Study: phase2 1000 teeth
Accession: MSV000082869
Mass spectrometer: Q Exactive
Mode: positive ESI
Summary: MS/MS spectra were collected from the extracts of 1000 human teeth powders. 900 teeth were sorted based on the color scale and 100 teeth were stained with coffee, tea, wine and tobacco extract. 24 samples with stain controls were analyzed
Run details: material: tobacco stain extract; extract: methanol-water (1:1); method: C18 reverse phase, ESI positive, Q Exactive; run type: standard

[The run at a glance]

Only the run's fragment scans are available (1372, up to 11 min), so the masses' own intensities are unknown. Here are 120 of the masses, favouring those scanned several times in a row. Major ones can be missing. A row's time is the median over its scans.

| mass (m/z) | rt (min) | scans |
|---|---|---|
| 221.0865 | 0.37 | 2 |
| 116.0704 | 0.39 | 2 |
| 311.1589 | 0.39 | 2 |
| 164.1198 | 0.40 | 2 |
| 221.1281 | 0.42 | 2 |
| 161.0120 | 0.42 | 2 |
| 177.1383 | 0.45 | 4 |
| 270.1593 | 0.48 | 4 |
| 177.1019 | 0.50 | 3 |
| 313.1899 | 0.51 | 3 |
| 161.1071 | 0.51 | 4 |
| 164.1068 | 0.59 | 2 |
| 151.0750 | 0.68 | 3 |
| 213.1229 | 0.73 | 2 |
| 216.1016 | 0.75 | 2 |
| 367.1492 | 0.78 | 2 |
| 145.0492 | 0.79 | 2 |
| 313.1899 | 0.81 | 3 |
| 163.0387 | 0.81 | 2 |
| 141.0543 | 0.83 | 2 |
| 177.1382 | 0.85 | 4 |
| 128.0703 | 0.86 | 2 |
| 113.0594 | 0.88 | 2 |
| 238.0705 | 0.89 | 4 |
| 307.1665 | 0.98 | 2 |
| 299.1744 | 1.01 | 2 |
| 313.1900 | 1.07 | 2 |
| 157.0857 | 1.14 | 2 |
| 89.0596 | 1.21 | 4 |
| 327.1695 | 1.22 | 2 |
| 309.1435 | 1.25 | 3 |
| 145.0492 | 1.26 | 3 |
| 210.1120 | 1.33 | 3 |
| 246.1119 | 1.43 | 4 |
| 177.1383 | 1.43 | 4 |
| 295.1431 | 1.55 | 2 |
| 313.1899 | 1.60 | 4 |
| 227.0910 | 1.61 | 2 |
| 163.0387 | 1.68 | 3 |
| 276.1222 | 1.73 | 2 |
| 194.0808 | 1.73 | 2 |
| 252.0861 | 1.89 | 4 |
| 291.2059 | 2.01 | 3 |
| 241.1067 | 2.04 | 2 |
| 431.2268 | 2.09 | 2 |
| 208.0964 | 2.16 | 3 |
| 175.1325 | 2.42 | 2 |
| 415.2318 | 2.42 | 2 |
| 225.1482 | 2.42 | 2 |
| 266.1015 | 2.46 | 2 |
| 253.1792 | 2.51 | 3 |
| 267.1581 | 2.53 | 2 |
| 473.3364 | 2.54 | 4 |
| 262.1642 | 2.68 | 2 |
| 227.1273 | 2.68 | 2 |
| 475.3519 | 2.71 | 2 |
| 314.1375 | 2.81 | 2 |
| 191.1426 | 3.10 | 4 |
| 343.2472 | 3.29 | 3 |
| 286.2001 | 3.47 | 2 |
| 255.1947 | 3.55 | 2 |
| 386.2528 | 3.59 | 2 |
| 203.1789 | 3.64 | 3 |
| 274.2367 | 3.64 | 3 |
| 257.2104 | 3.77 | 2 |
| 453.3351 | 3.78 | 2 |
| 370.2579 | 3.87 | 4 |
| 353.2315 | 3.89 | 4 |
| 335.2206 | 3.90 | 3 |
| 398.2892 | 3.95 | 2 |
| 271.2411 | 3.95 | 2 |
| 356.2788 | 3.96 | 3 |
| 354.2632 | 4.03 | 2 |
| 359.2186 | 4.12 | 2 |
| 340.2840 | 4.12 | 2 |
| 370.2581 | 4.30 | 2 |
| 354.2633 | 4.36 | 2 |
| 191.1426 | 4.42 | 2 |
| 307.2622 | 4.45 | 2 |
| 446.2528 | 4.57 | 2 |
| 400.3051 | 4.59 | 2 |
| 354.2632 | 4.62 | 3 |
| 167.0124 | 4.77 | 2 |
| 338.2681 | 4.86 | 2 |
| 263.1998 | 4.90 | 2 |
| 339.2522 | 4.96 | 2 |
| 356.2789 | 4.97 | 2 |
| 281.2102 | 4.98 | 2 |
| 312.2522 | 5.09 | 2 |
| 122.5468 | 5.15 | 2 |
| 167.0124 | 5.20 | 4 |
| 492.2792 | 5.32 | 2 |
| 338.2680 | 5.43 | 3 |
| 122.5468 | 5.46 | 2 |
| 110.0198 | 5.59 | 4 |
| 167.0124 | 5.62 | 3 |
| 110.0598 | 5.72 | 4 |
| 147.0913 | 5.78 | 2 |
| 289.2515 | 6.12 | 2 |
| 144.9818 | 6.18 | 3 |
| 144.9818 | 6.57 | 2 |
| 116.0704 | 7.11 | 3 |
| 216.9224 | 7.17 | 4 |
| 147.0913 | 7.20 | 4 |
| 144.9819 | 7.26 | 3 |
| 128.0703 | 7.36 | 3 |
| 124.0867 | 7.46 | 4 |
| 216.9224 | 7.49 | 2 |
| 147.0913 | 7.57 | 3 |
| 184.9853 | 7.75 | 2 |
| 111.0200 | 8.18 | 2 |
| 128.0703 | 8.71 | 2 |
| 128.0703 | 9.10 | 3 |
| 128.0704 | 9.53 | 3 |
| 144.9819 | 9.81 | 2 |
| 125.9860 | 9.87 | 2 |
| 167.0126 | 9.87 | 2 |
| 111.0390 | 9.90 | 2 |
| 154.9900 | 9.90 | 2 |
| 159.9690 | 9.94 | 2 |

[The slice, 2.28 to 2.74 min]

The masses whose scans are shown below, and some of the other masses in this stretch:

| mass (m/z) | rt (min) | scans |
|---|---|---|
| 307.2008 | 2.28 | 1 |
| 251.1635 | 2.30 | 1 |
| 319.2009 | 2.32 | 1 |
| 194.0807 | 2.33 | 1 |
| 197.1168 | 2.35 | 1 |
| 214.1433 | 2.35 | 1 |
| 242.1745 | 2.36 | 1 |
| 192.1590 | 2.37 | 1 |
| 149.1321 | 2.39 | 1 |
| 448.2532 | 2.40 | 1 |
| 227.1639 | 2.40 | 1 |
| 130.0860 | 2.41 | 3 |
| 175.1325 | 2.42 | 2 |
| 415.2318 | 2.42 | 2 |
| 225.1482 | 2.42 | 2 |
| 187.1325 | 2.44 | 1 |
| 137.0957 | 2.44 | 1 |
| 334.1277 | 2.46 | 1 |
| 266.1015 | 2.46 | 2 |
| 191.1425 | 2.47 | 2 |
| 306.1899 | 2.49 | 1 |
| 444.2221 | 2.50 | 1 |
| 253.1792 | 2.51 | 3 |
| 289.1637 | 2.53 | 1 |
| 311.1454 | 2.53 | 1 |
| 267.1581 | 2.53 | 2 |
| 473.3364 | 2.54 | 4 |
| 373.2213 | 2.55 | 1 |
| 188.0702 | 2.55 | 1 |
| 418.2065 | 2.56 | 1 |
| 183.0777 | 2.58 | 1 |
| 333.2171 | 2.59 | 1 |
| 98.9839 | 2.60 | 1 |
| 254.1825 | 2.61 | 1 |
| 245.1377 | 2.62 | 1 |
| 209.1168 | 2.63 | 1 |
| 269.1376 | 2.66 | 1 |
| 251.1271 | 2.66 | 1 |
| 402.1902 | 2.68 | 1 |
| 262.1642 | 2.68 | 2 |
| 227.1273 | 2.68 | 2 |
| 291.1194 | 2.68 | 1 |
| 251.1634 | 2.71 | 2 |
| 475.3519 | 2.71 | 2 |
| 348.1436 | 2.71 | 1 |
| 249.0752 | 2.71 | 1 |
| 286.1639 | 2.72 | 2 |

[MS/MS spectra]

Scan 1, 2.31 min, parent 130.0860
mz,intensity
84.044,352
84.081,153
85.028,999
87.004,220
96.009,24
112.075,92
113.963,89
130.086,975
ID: The ion is C6H12NO2+.
Peak formulas, by exact mass: 84.044: C4H6NO+ (C2H6O lost); 84.081: C5H10N+ (CH2O2 lost); 85.028: C4H5O2+ (C2H7N lost); 112.075: C6H10NO+ (H2O lost); 130.086: C6H12NO2+ (precursor)

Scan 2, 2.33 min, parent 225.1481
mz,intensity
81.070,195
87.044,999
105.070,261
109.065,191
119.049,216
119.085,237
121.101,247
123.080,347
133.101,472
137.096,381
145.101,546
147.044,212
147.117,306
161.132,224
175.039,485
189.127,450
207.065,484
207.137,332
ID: C13H21O3+; most likely C13H20O3 as [M+H]+. No structure assigned.
Peak formulas, by exact mass: 81.070: C6H9+; 87.044: C4H7O2+; 105.070: C8H9+; 109.065: C7H9O+; 119.049: C8H7O+; 119.085: C9H11+; 121.101: C9H13+; 123.080: C8H11O+; 133.101: C10H13+ (C3H8O3 lost); 137.096: C9H13O+ (C4H8O2 lost); 145.101: C11H13+; 147.117: C11H15+ (C2H6O3 lost); 161.132: C12H17+ (CH2O2 + H2O lost); 189.127: C13H17O+ (2 H2O lost); 207.137: C13H19O2+ (H2O lost)

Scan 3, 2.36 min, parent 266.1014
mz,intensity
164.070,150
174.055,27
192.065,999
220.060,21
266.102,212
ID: The ion is C13H16NO5+.
Peak formulas, by exact mass: 164.070: C9H10NO2+; 192.065: C10H10NO3+ (C3H6O2 lost); 266.102: C13H16NO5+ (precursor)

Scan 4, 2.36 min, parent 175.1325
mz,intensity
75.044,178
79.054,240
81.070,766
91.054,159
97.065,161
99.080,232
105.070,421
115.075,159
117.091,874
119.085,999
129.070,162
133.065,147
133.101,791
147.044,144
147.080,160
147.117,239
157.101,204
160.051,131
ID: C9H19O3+; most likely C9H18O3 as [M+H]+. No structure assigned.
Peak formulas, by exact mass: 75.044: C3H7O2+; 79.054: C6H7+; 81.070: C6H9+; 91.054: C7H7+; 97.065: C6H9O+; 99.080: C6H11O+ (C3H8O2 lost); 105.070: C8H9+; 115.075: C6H11O2+ (C3H8O lost); 117.091: C6H13O2+ (C3H6O lost)

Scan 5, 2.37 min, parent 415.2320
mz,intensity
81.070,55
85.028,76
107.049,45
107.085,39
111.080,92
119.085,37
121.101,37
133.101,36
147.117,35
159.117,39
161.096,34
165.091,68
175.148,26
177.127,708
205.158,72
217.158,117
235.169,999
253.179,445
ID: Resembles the [M+H]+ spectrum of 3,5,5-Trimethyl-4-[3-(beta-D-glucopyranosyloxy)butyl]-2-cyclohexene-1-one (CC1=CC(=O)CC(C)(C)C1CCC(C)OC1OC(CO)C(O)C(O)C1O, m/z 373.2221); the precursor differs by +C2H2O. Formula C21H34O8, [M+H]+. The link is tentative.
Peak formulas, by exact mass: 81.070: C6H9+; 85.028: C4H5O2+; 107.085: C8H11+; 111.080: C7H11O+; 119.085: C9H11+; 121.101: C9H13+; 133.101: C10H13+; 161.096: C11H13O+; 165.091: C10H13O2+; 175.148: C13H19+; 177.127: C12H17O+; 217.158: C15H21O+; 235.169: C15H23O2+; 253.179: C15H25O3+

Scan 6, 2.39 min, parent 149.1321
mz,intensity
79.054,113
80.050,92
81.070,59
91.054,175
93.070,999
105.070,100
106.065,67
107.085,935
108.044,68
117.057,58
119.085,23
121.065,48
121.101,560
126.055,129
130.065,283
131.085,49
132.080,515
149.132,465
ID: The ion is C11H17+.
Peak formulas, by exact mass: 79.054: C6H7+ (C5H10 lost); 81.070: C6H9+ (C5H8 lost); 91.054: C7H7+ (C4H10 lost); 93.070: C7H9+ (C4H8 lost); 105.070: C8H9+ (C3H8 lost); 107.085: C8H11+ (C3H6 lost); 121.101: C9H13+ (C2H4 lost); 149.132: C11H17+ (precursor)

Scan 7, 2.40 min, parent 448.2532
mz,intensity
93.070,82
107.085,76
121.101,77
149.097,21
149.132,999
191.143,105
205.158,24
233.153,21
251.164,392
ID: C21H38NO9+; most likely C21H34O9 as [M+NH4]+. No structure assigned.
Chance of each structure for C21H34O9 [M+NH4]+: CC1CC2OC(=O)C(C)C2CC2(C)C(OC3OC(CO)C(O)C(O)C3O)OCCC12, p=0.43; other, p=0.57
Peak formulas, by exact mass: 93.070: C7H9+; 107.085: C8H11+; 121.101: C9H13+; 149.132: C11H17+; 191.143: C13H19O+; 251.164: C15H23O3+

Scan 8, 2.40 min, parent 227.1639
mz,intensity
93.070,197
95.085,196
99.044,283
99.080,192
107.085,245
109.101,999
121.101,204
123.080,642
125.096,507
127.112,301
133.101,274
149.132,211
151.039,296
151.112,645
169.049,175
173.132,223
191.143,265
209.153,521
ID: C13H23O3+; most likely C13H22O3 as [M+H]+. No structure assigned.
Chance of each structure for C13H22O3 [M+H]+: 6,6-dimethyl-2,5,10-undecanetrione, CC(=O)CCCC(C)(C)C(=O)CCC(C)=O, p=0.19; other, p=0.81
Peak formulas, by exact mass: 93.070: C7H9+; 95.085: C7H11+; 99.044: C5H7O2+; 99.080: C6H11O+; 107.085: C8H11+; 109.101: C8H13+; 121.101: C9H13+; 123.080: C8H11O+; 125.096: C8H13O+; 127.112: C8H15O+; 133.101: C10H13+; 149.132: C11H17+ (C2H6O3 lost); 151.112: C10H15O+ (C3H8O2 lost); 173.132: C13H17+ (3 H2O lost); 191.143: C13H19O+ (2 H2O lost); 209.153: C13H21O2+ (H2O lost)

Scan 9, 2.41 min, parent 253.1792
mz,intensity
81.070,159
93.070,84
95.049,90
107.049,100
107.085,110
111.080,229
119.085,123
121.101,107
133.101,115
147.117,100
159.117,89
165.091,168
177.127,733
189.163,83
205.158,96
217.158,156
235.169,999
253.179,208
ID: The ion is C15H25O3+.
Peak formulas, by exact mass: 81.070: C6H9+; 93.070: C7H9+; 95.049: C6H7O+; 107.049: C7H7O+; 107.085: C8H11+; 111.080: C7H11O+; 119.085: C9H11+; 121.101: C9H13+; 133.101: C10H13+; 147.117: C11H15+; 159.117: C12H15+; 165.091: C10H13O2+ (C5H12O lost); 177.127: C12H17O+ (C3H8O2 lost); 189.163: C14H21+ (CH2O2 + H2O lost); 205.158: C14H21O+ (CH4O2 lost); 217.158: C15H21O+ (2 H2O lost); 235.169: C15H23O2+ (H2O lost); 253.179: C15H25O3+ (precursor)

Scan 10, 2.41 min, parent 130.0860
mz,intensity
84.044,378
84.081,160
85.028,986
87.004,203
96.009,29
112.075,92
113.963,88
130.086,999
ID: The ion is C6H12NO2+.
Peak formulas, by exact mass: 84.044: C4H6NO+ (C2H6O lost); 84.081: C5H10N+ (CH2O2 lost); 85.028: C4H5O2+ (C2H7N lost); 112.075: C6H10NO+ (H2O lost); 130.086: C6H12NO2+ (precursor)

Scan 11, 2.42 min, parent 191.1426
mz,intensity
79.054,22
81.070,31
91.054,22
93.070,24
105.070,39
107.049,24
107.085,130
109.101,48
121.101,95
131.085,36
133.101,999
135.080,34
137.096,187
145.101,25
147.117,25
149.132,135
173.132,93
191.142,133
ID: Comes out with scan 8, and the two masses fit one molecule, C13H22O3, as [M+H]+ there and [M+H-2H2O]+ here. That would make the ion C13H19O+.
Peak formulas, by exact mass: 107.085: C8H11+ (C5H8O lost); 109.101: C8H13+ (C5H6O lost); 121.101: C9H13+ (C4H6O lost); 133.101: C10H13+ (C3H6O lost); 137.096: C9H13O+ (C4H6 lost); 149.132: C11H17+ (C2H2O lost); 173.132: C13H17+ (H2O lost); 191.142: C13H19O+ (precursor)

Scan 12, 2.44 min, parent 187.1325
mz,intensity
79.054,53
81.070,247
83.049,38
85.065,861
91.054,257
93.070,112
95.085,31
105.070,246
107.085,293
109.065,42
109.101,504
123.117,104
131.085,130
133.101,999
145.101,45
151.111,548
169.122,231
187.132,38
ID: The ion is C10H19O3+.
Peak formulas, by exact mass: 79.054: C6H7+; 81.070: C6H9+; 85.065: C5H9O+; 91.054: C7H7+; 93.070: C7H9+; 105.070: C8H9+; 107.085: C8H11+; 109.065: C7H9O+; 109.101: C8H13+ (C2H6O3 lost); 123.117: C9H15+ (CH2O2 + H2O lost); 133.101: C10H13+ (3 H2O lost); 151.111: C10H15O+ (2 H2O lost); 169.122: C10H17O2+ (H2O lost); 187.132: C10H19O3+ (precursor)

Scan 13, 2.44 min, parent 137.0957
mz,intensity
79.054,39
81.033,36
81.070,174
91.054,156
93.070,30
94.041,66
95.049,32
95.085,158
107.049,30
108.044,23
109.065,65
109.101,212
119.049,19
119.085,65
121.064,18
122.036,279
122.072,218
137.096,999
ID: C9H13O+; most likely C9H12O as [M+H]+. No structure assigned.
Chance of each structure for C9H12O [M+H]+: 2,4,4-trimethylcyclohexa-2,5-dien-1-one, CC1=CC(C)(C)C=CC1=O, p=0.06; 2,3,6-Trimethylphenol, Cc1ccc(C)c(O)c1C, p=0.06; 2,3,5-trimethylphenol, Cc1cc(C)c(C)c(O)c1, p=0.06; 2,3,4-trimethylcyclohexa-2,5-dien-1-one, CC1=C(C)C(C)C=CC1=O, p=0.06; 3,4,5-trimethylphenol, Cc1cc(O)cc(C)c1C, p=0.06; other, p=0.70
Peak formulas, by exact mass: 79.054: C6H7+ (C3H6O lost); 81.033: C5H5O+ (C4H8 lost); 81.070: C6H9+ (C3H4O lost); 91.054: C7H7+ (C2H6O lost); 93.070: C7H9+ (C2H4O lost); 94.041: C6H6O+•; 95.049: C6H7O+ (C3H6 lost); 95.085: C7H11+ (C2H2O lost); 107.049: C7H7O+ (C2H6 lost); 109.065: C7H9O+ (C2H4 lost); 109.101: C8H13+ (CO lost); 119.085: C9H11+ (H2O lost); 121.064: C8H9O+ (CH4 lost); 122.072: C8H10O+•; 137.096: C9H13O+ (precursor)

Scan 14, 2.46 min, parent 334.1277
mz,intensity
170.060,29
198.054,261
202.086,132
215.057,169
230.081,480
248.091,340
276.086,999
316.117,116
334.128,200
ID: C17H20NO6+; most likely C17H19NO6 as [M+H]+. No structure assigned.
Peak formulas, by exact mass: 198.054: C12H8NO2+; 202.086: C12H12NO2+; 215.057: C12H9NO3+•; 230.081: C13H12NO3+; 248.091: C13H14NO4+ (C4H6O2 lost); 276.086: C14H14NO5+ (C3H6O lost); 316.117: C17H18NO5+ (H2O lost); 334.128: C17H20NO6+ (precursor)

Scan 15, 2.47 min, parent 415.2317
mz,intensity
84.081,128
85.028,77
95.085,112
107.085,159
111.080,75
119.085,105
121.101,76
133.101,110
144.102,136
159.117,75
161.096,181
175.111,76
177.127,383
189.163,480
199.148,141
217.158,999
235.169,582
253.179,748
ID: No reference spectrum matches. No confident formula. Mass differences fit C6H10O5 to 253.179, C6H12O6 to 235.169. Small ions: 159.117 C12H15+, 144.102 C7H14NO2+, 133.101 C10H13+, 121.101 C9H13+, 119.085 C9H11+, 111.080 C7H11O+, 107.085 C8H11+, 95.085 C7H11+, 85.028 C4H5O2+, 84.081 C5H10N+.

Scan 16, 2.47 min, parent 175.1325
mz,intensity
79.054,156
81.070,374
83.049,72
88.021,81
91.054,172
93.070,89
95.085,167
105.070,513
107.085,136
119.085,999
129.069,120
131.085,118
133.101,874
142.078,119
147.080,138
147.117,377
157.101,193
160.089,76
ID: C9H19O3+; most likely C9H18O3 as [M+H]+. No structure assigned.

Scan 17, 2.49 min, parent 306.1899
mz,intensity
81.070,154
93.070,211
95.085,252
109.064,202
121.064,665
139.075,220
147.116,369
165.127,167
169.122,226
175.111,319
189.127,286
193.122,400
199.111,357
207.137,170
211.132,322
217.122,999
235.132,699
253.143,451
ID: C14H28NO6+; most likely C14H24O6 as [M+NH4]+. No structure assigned.
Chance of each structure for C14H24O6 [M+NH4]+: 3,10-dihydroxy-4,9-dimethyldodec-6-enedioic acid, CC(CC=CCC(C)C(O)CC(=O)O)C(O)CC(=O)O, p=0.29; other, p=0.71
Peak formulas, by exact mass: 81.070: C6H9+; 93.070: C7H9+; 95.085: C7H11+; 109.064: C7H9O+; 121.064: C8H9O+; 139.075: C8H11O2+; 147.116: C11H15+; 165.127: C11H17O+; 169.122: C10H17O2+; 175.111: C12H15O+; 189.127: C13H17O+; 193.122: C12H17O2+; 207.137: C13H19O2+; 211.132: C12H19O3+; 217.122: C14H17O2+; 235.132: C14H19O3+; 253.143: C14H21O4+ (2 H2O + NH3 lost)

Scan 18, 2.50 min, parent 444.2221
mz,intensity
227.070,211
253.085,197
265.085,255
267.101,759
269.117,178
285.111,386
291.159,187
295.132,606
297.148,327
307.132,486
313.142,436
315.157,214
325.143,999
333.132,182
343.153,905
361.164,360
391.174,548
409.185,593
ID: Best ion formula, uncertain: C21H34NO9+.
Peak formulas, by exact mass: 227.070: C14H11O3+; 291.159: C17H23O4+; 295.132: C19H19O3+; 297.148: C19H21O3+; 313.142: C19H21O4+; 325.143: C20H21O4+; 333.132: C18H21O6+; 343.153: C20H23O5+; 361.164: C20H25O6+; 391.174: C21H27O7+ (2 H2O + NH3 lost); 409.185: C21H29O8+ (H2O + NH3 lost)

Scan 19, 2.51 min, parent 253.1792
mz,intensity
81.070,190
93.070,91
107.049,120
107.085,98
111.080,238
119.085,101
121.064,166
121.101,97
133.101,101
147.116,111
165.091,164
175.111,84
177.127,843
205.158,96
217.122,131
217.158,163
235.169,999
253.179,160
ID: The ion is C15H25O3+.
Peak formulas, by exact mass: 81.070: C6H9+; 93.070: C7H9+; 107.049: C7H7O+; 107.085: C8H11+; 111.080: C7H11O+; 119.085: C9H11+; 121.064: C8H9O+; 121.101: C9H13+; 133.101: C10H13+; 147.116: C11H15+; 165.091: C10H13O2+ (C5H12O lost); 175.111: C12H15O+; 177.127: C12H17O+ (C3H8O2 lost); 205.158: C14H21O+ (CH4O2 lost); 217.158: C15H21O+ (2 H2O lost); 235.169: C15H23O2+ (H2O lost); 253.179: C15H25O3+ (precursor)

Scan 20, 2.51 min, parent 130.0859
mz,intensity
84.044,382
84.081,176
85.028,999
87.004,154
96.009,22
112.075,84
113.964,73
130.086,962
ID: The ion is C6H12NO2+.
Peak formulas, by exact mass: 84.044: C4H6NO+ (C2H6O lost); 84.081: C5H10N+ (CH2O2 lost); 85.028: C4H5O2+ (C2H7N lost); 112.075: C6H10NO+ (H2O lost); 130.086: C6H12NO2+ (precursor)

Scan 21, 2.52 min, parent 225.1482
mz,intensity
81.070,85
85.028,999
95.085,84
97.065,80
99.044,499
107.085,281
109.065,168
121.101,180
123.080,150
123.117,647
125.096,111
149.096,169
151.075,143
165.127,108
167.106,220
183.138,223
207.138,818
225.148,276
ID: The ion is C13H21O3+.
Peak formulas, by exact mass: 81.070: C6H9+; 85.028: C4H5O2+; 95.085: C7H11+; 97.065: C6H9O+; 99.044: C5H7O2+; 107.085: C8H11+; 109.065: C7H9O+; 121.101: C9H13+; 123.080: C8H11O+; 123.117: C9H15+; 125.096: C8H13O+; 149.096: C10H13O+ (C3H8O2 lost); 151.075: C9H11O2+ (C4H10O lost); 165.127: C11H17O+ (C2H4O2 lost); 167.106: C10H15O2+ (C3H6O lost); 183.138: C11H19O2+ (C2H2O lost); 207.138: C13H19O2+ (H2O lost); 225.148: C13H21O3+ (precursor)

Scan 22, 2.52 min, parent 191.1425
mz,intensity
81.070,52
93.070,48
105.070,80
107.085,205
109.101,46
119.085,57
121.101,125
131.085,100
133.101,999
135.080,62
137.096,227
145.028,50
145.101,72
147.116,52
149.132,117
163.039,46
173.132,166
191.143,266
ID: Comes out with scan 8, and together they fit one molecule, C13H22O3, as [M+H]+ there and [M+H-2H2O]+ here. That would make the ion C13H19O+.
Peak formulas, by exact mass: 81.070: C6H9+; 93.070: C7H9+ (C6H10O lost); 105.070: C8H9+ (C5H10O lost); 107.085: C8H11+ (C5H8O lost); 109.101: C8H13+ (C5H6O lost); 119.085: C9H11+ (C4H8O lost); 121.101: C9H13+ (C4H6O lost); 131.085: C10H11+ (C3H8O lost); 133.101: C10H13+ (C3H6O lost); 135.080: C9H11O+ (C4H8 lost); 137.096: C9H13O+ (C4H6 lost); 145.101: C11H13+ (C2H6O lost); 147.116: C11H15+ (C2H4O lost); 149.132: C11H17+ (C2H2O lost); 173.132: C13H17+ (H2O lost); 191.143: C13H19O+ (precursor)

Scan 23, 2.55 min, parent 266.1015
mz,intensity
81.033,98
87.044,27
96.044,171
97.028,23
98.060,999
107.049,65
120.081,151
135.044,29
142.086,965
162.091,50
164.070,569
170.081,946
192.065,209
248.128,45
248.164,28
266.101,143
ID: Likely Divaricataester A, CCOC(=O)C1CCC(=O)N1CC(=O)c1ccco1 (C13H15NO5, [M+H]+).
Chance of each structure for C13H15NO5 [M+H]+: Divaricataester A, CCOC(=O)C1CCC(=O)N1CC(=O)c1ccco1, p=0.80; other, p=0.20
Peak formulas, by exact mass: 81.033: C5H5O+; 96.044: C5H6NO+; 98.060: C5H8NO+; 107.049: C7H7O+; 120.081: C8H10N+; 142.086: C7H12NO2+; 162.091: C10H12NO+; 164.070: C9H10NO2+; 170.081: C8H12NO3+ (C5H4O2 lost); 192.065: C10H10NO3+ (C3H6O2 lost); 266.101: C13H16NO5+ (precursor)

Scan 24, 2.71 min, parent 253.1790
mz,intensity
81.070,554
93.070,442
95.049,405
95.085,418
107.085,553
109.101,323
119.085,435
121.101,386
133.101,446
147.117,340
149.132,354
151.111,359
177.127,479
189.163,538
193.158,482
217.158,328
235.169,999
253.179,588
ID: The ion is C15H25O3+.
Peak formulas, by exact mass: 81.070: C6H9+; 93.070: C7H9+; 95.049: C6H7O+; 95.085: C7H11+; 107.085: C8H11+; 109.101: C8H13+; 119.085: C9H11+; 121.101: C9H13+; 133.101: C10H13+; 147.117: C11H15+; 149.132: C11H17+; 151.111: C10H15O+; 177.127: C12H17O+ (C3H8O2 lost); 189.163: C14H21+ (CH2O2 + H2O lost); 193.158: C13H21O+ (C2H4O2 lost); 217.158: C15H21O+ (2 H2O lost); 235.169: C15H23O2+ (H2O lost); 253.179: C15H25O3+ (precursor)

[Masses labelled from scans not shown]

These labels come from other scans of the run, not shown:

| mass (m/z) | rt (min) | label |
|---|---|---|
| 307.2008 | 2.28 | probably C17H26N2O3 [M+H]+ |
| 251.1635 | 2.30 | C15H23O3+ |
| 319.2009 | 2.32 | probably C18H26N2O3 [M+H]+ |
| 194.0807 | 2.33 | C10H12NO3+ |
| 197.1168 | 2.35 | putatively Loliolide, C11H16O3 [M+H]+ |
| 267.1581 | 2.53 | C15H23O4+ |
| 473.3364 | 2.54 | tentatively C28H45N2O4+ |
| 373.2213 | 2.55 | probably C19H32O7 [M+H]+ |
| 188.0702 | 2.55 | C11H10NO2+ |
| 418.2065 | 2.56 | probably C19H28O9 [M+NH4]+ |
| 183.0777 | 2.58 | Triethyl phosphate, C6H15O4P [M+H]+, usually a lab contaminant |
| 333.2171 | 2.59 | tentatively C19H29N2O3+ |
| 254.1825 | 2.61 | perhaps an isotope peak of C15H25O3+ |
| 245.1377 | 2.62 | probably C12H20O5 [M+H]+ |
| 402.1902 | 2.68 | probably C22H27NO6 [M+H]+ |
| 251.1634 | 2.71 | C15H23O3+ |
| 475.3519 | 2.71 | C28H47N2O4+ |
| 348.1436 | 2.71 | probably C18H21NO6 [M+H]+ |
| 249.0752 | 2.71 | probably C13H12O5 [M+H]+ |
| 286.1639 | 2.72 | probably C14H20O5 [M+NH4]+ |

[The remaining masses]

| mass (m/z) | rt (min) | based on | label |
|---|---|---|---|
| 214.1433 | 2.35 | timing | probably [M+NH4]+ of the molecule that gives 197.1168 (putatively Loliolide) |
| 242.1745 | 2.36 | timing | probably [M+NH4]+ of the molecule that gives 225.1482 (C13H20O3) |
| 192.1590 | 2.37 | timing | probably [M+NH4]+ of the molecule that gives 175.1325 (C9H18O3) |
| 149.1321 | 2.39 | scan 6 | C11H17+ |
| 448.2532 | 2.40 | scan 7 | probably C21H34O9 [M+NH4]+ |
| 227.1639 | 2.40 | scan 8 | probably C13H22O3 [M+H]+ |
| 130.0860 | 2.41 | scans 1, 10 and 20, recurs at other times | C6H12NO2+ (perhaps background, or a peak's tail) |
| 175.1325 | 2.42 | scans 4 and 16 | probably C9H18O3 [M+H]+ |
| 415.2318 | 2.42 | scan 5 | probably C21H34O8 [M+H]+ |
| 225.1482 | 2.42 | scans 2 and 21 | probably C13H20O3 [M+H]+ |
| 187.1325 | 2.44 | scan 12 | C10H19O3+ |
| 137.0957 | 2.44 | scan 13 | probably C9H12O [M+H]+ |
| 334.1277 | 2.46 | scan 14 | probably C17H19NO6 [M+H]+ |
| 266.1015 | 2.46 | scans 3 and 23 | likely Divaricataester A, C13H15NO5 [M+H]+ |
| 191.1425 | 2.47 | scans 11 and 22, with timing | probably [M+H-2H2O]+ of the molecule that gives 227.1639 (C13H22O3) |
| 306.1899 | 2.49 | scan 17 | probably C14H24O6 [M+NH4]+ |
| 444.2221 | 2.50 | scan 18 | tentatively C21H34NO9+ |
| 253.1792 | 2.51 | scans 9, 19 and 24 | C15H25O3+ |
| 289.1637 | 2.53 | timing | probably [M+H]+ of the molecule that gives 306.1899 (C14H24O6) |
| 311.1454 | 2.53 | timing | probably [M+Na]+ of the molecule that gives 306.1899 (C14H24O6) |
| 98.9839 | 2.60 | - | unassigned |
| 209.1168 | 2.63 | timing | probably [M+H-2H2O]+ of the molecule that gives 245.1377 (C12H20O5) |
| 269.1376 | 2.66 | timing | probably [M+H]+ of the molecule that gives 286.1639 (C14H20O5) |
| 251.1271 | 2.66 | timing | probably [M+H-H2O]+ of the molecule that gives 286.1639 (C14H20O5) |
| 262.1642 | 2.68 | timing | probably [M+NH4]+ of the molecule that gives 245.1377 (C12H20O5) |
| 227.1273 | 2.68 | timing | probably [M+H-H2O]+ of the molecule that gives 245.1377 (C12H20O5) |
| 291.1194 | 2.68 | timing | probably [M+Na]+ of the molecule that gives 286.1639 (C14H20O5) |

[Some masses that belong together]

- At 2.35 min, 2 masses probably come from one molecule, putatively Loliolide (C11H16O3): 197.1168 [M+H]+ and 214.1433 [M+NH4]+.
- At 2.40 min, 2 masses probably come from one molecule, C13H22O3: 227.1639 [M+H]+ and 191.1425 [M+H-2H2O]+.
- At 2.42 min, 2 masses probably come from one molecule, C9H18O3: 175.1325 [M+H]+ and 192.1590 [M+NH4]+.
- At 2.42 min, 2 masses probably come from one molecule, C13H20O3: 225.1482 [M+H]+ and 242.1745 [M+NH4]+.
- At 2.49 min, 3 masses probably come from one molecule, C14H24O6: 306.1899 [M+NH4]+, 289.1637 [M+H]+ and 311.1454 [M+Na]+.
- At 2.62 min, 4 masses probably come from one molecule, C12H20O5: 245.1377 [M+H]+, 262.1642 [M+NH4]+, 227.1273 [M+H-H2O]+ and 209.1168 [M+H-2H2O]+.
- At 2.72 min, 4 masses probably come from one molecule, C14H20O5: 286.1639 [M+NH4]+, 269.1376 [M+H]+, 291.1194 [M+Na]+ and 251.1271 [M+H-H2O]+.